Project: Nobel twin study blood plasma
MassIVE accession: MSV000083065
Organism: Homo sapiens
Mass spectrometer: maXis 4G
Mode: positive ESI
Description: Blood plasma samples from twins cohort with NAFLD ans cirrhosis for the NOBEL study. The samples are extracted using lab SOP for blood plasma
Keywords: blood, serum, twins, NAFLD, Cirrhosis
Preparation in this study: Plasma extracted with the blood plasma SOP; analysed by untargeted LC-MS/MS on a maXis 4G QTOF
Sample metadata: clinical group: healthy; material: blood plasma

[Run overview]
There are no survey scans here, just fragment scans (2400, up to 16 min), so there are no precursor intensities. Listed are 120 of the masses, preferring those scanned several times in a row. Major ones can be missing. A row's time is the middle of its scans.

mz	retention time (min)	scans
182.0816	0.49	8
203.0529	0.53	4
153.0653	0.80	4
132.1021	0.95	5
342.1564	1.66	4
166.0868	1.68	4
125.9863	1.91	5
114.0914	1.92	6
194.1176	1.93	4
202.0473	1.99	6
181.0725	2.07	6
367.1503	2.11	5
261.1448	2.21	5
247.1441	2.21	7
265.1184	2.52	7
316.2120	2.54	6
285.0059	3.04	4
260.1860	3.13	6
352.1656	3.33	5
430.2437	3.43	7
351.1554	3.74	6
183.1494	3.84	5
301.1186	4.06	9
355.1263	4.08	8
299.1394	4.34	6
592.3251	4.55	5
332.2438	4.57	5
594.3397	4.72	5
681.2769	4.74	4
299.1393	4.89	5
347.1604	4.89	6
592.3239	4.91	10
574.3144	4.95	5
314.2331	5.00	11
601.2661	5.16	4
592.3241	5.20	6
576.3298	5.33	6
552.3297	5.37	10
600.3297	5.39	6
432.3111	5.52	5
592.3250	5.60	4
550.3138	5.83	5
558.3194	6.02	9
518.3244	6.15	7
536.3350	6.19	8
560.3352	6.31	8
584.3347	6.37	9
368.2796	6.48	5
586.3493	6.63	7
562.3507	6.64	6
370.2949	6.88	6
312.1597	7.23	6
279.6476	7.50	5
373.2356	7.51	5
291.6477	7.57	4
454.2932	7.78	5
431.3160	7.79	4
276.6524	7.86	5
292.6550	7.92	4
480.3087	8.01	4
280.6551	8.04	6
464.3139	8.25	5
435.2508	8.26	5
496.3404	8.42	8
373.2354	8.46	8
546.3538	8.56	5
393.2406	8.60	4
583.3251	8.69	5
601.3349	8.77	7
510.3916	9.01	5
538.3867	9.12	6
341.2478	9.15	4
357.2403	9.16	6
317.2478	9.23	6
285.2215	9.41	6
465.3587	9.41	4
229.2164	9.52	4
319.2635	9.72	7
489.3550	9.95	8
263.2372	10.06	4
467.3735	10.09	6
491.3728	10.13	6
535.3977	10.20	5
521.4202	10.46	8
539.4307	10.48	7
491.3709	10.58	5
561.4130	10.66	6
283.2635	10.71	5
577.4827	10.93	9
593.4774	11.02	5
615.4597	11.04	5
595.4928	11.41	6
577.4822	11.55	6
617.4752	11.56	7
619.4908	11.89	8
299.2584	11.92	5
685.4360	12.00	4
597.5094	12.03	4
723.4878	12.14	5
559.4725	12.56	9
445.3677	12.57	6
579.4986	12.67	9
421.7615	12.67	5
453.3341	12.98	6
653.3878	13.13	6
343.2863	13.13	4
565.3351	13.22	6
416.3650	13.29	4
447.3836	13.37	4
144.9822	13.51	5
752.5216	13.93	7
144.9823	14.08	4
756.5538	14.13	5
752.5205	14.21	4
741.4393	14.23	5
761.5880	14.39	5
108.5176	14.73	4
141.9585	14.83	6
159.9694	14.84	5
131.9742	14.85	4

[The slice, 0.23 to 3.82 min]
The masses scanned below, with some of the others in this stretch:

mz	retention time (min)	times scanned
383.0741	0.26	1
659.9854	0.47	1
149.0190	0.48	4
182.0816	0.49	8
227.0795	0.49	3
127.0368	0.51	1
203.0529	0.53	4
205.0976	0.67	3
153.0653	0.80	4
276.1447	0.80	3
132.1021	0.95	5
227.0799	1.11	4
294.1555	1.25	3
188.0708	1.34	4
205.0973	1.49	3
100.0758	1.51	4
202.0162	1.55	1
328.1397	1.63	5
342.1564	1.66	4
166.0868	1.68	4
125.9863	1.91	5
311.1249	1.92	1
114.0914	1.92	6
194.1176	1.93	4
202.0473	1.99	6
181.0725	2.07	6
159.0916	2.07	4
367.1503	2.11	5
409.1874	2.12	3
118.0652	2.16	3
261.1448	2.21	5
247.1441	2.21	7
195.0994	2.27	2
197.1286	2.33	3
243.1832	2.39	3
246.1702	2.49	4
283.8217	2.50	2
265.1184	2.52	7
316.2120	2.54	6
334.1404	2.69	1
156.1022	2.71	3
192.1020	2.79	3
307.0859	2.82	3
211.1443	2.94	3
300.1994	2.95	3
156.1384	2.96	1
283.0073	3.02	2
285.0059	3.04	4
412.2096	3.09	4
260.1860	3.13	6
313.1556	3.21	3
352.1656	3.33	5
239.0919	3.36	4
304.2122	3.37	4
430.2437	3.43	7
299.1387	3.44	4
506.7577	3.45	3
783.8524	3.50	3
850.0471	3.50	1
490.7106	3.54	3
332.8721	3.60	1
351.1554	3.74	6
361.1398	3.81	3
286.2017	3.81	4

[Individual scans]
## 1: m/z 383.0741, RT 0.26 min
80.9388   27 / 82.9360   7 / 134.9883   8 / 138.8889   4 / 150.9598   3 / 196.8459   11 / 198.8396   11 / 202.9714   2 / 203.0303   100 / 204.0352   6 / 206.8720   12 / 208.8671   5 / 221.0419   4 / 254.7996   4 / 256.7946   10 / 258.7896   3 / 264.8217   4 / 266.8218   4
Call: Reads as inorganic or metal-containing ion. Estimated probability 0.80.

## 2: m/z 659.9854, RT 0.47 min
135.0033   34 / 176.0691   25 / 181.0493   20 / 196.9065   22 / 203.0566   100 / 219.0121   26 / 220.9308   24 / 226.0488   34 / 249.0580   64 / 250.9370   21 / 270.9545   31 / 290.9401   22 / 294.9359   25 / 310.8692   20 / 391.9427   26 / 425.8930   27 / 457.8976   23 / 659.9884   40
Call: Reads as inorganic or metal-containing ion. Estimated probability 0.65.

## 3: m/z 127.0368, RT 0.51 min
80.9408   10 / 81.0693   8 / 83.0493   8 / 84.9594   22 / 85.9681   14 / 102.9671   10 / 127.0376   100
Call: Ion formula probably C4H8NaO3+. This scan alone may not settle the call.

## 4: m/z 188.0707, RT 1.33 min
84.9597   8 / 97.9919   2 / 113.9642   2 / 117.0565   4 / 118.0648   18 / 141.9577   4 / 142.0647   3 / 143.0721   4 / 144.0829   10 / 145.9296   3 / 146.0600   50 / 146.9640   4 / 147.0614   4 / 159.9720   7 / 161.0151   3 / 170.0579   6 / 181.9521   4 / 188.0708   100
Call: Composition C11H10NO2+; not identified further. Estimated probability 1.00.
Peak formulas, by exact mass: 118.0648 = C8H8N+ | 142.0647 = C10H8N+ | 146.0600 = C9H8NO+ | 188.0708 = C11H10NO2+ precursor

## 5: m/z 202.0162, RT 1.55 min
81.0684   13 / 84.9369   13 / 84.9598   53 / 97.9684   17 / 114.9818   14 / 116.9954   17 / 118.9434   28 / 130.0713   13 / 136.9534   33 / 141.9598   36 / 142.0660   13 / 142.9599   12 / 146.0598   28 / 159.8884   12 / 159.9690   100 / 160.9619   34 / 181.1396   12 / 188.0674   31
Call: Ion formula probably C7H8NO4S+. This scan alone may not settle the call. Much of the strong signal is not assigned to this ion.

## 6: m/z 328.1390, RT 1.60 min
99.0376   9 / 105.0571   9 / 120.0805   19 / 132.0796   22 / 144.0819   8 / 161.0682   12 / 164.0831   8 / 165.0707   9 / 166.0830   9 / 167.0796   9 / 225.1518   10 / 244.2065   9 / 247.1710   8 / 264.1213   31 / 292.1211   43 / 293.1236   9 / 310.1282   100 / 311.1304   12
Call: Composition C15H22NO7+; not identified further. Estimated probability 0.98.
Peak formulas, by exact mass: 120.0805 = C8H10N+ | 144.0819 = C10H10N+ | 165.0707 = C13H9+ | 310.1282 = C15H20NO6+

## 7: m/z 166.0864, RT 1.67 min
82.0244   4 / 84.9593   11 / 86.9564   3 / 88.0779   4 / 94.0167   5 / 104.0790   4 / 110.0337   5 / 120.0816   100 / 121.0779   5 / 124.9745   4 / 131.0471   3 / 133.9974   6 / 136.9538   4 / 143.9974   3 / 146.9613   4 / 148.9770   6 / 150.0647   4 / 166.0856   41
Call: Ion C9H12NO2+, likely [M+H]+ of C9H11NO2; structure open. Estimated probability 0.95.
Structure candidates for C9H11NO2 [M+H]+, most likely first: Phenylalanine, NC(Cc1ccccc1)C(=O)O, p=0.39 | none of these, p=0.61
Peak formulas, by exact mass: 120.0816 = C8H10N+ | 166.0856 = C9H12NO2+ precursor

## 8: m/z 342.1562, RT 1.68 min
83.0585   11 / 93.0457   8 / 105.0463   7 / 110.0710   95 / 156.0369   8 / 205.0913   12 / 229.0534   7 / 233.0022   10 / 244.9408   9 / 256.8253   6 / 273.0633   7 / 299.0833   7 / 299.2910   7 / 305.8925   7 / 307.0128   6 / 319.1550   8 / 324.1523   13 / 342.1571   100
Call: Composition C17H20N5O3+; not identified further. Estimated probability 0.98.
Peak formulas, by exact mass: 93.0457 = C5H5N2+ | 110.0710 = C5H8N3+ | 342.1571 = C17H20N5O3+ precursor

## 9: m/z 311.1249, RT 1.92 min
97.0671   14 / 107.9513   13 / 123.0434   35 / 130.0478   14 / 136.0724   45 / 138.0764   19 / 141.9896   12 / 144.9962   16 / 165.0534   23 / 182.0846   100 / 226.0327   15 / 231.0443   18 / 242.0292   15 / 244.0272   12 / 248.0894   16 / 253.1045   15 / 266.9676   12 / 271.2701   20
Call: Composition C14H19N2O6+; not identified further. This scan alone may not settle the call.

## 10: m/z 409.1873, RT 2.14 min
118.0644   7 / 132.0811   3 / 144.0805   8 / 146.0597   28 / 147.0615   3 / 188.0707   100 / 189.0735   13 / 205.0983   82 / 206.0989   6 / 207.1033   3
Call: Composition C22H25N4O4+; not identified further. Estimated probability 0.99.
Peak formulas, by exact mass: 118.0644 = C8H8N+ | 144.0805 = C10H10N+ | 146.0597 = C9H8NO+ | 188.0707 = C11H10NO2+ | 205.0983 = C11H13N2O2+

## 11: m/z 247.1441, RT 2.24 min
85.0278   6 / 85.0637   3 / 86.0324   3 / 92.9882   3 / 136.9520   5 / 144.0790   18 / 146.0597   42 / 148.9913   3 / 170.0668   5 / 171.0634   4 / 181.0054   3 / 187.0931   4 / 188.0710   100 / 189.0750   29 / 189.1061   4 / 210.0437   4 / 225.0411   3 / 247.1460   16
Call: Composition C14H19N2O2+; not identified further. Estimated probability 1.00.
Peak formulas, by exact mass: 85.0278 = C4H5O2+ | 146.0597 = C9H8NO+ | 188.0710 = C11H10NO2+ | 247.1460 = C14H19N2O2+ precursor

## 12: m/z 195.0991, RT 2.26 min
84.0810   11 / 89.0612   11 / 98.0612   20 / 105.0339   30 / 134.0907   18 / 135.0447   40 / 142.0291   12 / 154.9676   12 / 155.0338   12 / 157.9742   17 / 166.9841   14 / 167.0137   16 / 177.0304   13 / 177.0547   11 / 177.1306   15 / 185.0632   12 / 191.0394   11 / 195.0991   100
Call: Low-mass fragments fit 84.0810 C5H10N+. Possible markers: 84.0810 (lysine or pipecolate immonium).

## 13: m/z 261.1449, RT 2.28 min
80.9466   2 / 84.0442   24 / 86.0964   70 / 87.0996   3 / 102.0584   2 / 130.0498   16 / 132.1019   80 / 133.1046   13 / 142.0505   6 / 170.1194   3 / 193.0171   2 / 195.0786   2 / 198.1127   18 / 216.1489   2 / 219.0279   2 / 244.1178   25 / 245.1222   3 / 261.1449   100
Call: [M+H]+ of gamma-Glutamylleucine (C11H20N2O5); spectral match. CC(C)CC(N=C(O)CCC(N)C(=O)O)C(=O)O Regioisomers cannot be ruled out by MS2.
Peak formulas, by exact mass: 84.0442 = C4H6NO+ | 86.0964 = C5H12N+ | 130.0498 = C5H8NO3+ | 132.1019 = C6H14NO2+ | 142.0505 = C6H8NO3+ | 198.1127 = C10H16NO3+ | 244.1178 = C11H18NO5+ | 261.1449 = C11H21N2O5+ precursor

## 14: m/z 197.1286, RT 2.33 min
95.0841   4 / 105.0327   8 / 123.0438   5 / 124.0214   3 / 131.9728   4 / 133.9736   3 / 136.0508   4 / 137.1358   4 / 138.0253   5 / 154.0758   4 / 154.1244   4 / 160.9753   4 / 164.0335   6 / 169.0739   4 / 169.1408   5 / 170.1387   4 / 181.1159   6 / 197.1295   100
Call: Ion formula probably C10H17N2O2+.

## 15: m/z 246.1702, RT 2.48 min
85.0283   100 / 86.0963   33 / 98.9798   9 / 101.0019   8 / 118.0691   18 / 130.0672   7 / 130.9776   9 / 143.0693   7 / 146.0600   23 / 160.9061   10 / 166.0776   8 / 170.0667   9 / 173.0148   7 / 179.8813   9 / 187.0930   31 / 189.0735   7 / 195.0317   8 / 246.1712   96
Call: Composition C12H24NO4+; not identified further. Estimated probability 0.97.
Peak formulas, by exact mass: 85.0283 = C4H5O2+ | 86.0963 = C5H12N+ | 246.1712 = C12H24NO4+ precursor

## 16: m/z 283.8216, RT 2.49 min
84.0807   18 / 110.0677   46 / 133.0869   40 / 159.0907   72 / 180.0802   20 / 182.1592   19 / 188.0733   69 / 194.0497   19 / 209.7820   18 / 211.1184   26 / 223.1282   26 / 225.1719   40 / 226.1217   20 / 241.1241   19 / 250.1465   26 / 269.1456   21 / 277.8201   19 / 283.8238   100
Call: Unassigned.

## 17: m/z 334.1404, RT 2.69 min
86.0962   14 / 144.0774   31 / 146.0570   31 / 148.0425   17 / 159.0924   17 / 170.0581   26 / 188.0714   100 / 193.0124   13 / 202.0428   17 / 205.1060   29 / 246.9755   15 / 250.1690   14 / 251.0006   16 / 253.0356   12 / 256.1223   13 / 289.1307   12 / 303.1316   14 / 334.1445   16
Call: Tentatively Golotimod, NC(CCC(=O)NC(Cc1c[nH]c2ccccc12)C(=O)O)C(=O)O or a related isomer (C16H19N3O5, [M+H]+). Estimated probability 0.56.
Structure candidates for C16H19N3O5 [M+H]+, most likely first: Golotimod, NC(CCC(=O)NC(Cc1c[nH]c2ccccc12)C(=O)O)C(=O)O, p=0.26 | none of these, p=0.74
Peak formulas, by exact mass: 86.0962 = C5H12N+ | 144.0774 = C5H10N3O2+ | 146.0570 = C4H8N3O3+ | 159.0924 = C10H11N2+ | 170.0581 = C8H10O4+• | 188.0714 = C11H10NO2+ | 193.0124 = C9H5O5+

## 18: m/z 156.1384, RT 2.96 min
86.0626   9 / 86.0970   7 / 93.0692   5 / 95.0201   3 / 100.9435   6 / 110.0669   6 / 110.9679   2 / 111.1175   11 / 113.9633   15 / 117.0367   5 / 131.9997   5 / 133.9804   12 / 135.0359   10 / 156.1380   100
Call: Ion formula probably C9H18NO+.

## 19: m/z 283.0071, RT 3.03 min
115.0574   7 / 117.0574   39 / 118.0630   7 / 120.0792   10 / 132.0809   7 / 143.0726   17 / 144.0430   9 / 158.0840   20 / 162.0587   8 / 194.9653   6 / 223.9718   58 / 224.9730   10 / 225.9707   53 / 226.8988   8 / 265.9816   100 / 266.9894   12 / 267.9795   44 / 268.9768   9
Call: Ion C11H12BrN2O2+, likely [M+H]+ of C11H11BrN2O2; structure open. Estimated probability 0.94.
Structure candidates for C11H11BrN2O2 [M+H]+, most likely first: 2-amino-3-(6-bromo-1H-indol-3-yl)propanoic acid, NC(Cc1c[nH]c2cc(Br)ccc12)C(=O)O, p=0.28 | 5-Bromo-tryptophan, NC(Cc1c[nH]c2ccc(Br)cc12)C(=O)O, p=0.23 | none of these, p=0.49
Peak formulas, by exact mass: 117.0574 = C8H7N+• | 132.0809 = C9H10N+ | 143.0726 = C10H9N+• | 158.0840 = C10H10N2+• | 265.9816 = C11H9BrNO2+ | 266.9894 = C11H10BrNO2+•

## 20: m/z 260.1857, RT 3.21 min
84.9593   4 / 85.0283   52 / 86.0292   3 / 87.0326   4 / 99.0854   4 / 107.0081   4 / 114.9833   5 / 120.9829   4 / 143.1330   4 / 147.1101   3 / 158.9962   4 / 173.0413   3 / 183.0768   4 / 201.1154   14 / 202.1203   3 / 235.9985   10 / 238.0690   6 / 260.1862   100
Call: Composition C13H26NO4+; not identified further. Estimated probability 0.99.
Peak formulas, by exact mass: 85.0283 = C4H5O2+ | 260.1862 = C13H26NO4+ precursor

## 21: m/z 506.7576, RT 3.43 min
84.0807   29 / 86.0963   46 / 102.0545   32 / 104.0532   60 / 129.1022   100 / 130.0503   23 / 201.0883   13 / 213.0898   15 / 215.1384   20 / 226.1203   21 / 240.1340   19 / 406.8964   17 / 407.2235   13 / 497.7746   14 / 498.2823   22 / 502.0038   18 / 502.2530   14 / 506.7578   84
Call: Low-mass fragments fit 130.0503 C5H8NO3+, 129.1022 C6H13N2O+, 86.0963 C5H12N+, 84.0807 C5H10N+. Possible markers: 86.0963 (leucine or isoleucine immonium), 84.0807 (lysine or pipecolate immonium).

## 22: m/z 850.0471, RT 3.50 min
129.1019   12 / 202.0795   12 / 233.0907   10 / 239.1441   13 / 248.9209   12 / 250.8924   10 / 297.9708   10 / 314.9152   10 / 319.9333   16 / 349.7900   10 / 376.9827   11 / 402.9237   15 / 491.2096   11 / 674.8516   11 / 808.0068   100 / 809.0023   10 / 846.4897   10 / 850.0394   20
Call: Low-mass fragments fit 129.1019 C6H13N2O+.

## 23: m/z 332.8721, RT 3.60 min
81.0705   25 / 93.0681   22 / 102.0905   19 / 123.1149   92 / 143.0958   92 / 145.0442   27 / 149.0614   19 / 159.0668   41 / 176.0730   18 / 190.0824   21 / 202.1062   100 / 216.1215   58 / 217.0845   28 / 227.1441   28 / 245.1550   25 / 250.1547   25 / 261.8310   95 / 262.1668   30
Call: Not annotated.

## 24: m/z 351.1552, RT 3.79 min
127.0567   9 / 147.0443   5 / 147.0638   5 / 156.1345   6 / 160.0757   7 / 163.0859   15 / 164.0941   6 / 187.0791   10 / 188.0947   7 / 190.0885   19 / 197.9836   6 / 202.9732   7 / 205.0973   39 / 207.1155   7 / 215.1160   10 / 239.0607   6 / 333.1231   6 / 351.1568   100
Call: Ion C17H23N2O6+, likely [M+H]+ of C17H22N2O6; structure open.

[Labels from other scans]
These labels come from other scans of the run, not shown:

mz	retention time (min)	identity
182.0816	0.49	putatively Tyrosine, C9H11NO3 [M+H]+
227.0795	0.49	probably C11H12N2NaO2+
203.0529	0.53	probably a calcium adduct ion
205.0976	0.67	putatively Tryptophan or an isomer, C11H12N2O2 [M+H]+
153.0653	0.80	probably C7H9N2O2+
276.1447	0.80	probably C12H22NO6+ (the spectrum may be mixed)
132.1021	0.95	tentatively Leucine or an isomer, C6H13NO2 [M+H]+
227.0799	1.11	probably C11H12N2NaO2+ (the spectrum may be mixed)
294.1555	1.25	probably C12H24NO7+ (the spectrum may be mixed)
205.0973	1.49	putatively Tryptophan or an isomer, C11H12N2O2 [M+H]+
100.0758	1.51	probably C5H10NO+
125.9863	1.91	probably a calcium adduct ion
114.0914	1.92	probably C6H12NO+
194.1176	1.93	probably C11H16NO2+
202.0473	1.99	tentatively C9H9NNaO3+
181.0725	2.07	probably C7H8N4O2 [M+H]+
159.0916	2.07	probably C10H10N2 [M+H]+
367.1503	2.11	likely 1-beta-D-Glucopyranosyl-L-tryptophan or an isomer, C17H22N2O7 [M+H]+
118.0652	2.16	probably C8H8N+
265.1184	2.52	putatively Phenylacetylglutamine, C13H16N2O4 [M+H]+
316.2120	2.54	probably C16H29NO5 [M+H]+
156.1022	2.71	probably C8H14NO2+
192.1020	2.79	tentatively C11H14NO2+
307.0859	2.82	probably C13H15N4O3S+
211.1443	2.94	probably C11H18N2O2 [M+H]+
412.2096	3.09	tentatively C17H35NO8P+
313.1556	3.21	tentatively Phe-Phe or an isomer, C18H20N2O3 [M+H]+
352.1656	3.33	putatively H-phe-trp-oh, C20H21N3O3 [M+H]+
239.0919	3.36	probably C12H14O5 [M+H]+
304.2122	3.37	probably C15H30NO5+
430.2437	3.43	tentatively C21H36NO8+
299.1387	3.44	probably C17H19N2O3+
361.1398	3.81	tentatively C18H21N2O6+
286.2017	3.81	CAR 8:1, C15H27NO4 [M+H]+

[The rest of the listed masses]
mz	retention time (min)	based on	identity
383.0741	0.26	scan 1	probably an inorganic or metal-containing ion
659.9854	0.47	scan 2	probably an inorganic or metal-containing ion
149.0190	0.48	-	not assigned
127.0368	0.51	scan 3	tentatively C4H8NaO3+
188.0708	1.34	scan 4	C11H10NO2+
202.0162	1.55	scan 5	tentatively C7H8NO4S+ (the spectrum may be mixed)
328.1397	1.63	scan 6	C15H22NO7+
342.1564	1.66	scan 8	C17H20N5O3+
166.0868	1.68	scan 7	probably C9H11NO2 [M+H]+
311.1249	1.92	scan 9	probably C14H19N2O6+
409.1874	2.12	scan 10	C22H25N4O4+
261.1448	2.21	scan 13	putatively gamma-Glutamylleucine or an isomer, C11H20N2O5 [M+H]+
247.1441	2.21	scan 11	C14H19N2O2+
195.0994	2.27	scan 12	not assigned
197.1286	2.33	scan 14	tentatively C10H17N2O2+
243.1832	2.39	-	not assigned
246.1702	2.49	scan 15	C12H24NO4+
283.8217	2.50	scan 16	not assigned
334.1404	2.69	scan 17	tentatively Golotimod or an isomer, C16H19N3O5 [M+H]+
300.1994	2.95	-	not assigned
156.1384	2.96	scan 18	tentatively C9H18NO+
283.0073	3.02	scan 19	probably C11H11BrN2O2 [M+H]+
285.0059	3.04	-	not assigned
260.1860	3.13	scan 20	C13H26NO4+
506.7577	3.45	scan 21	not assigned
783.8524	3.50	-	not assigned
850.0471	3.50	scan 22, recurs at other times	not assigned (perhaps background, or a peak's tail)
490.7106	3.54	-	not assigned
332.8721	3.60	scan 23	not assigned
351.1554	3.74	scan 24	probably C17H22N2O6 [M+H]+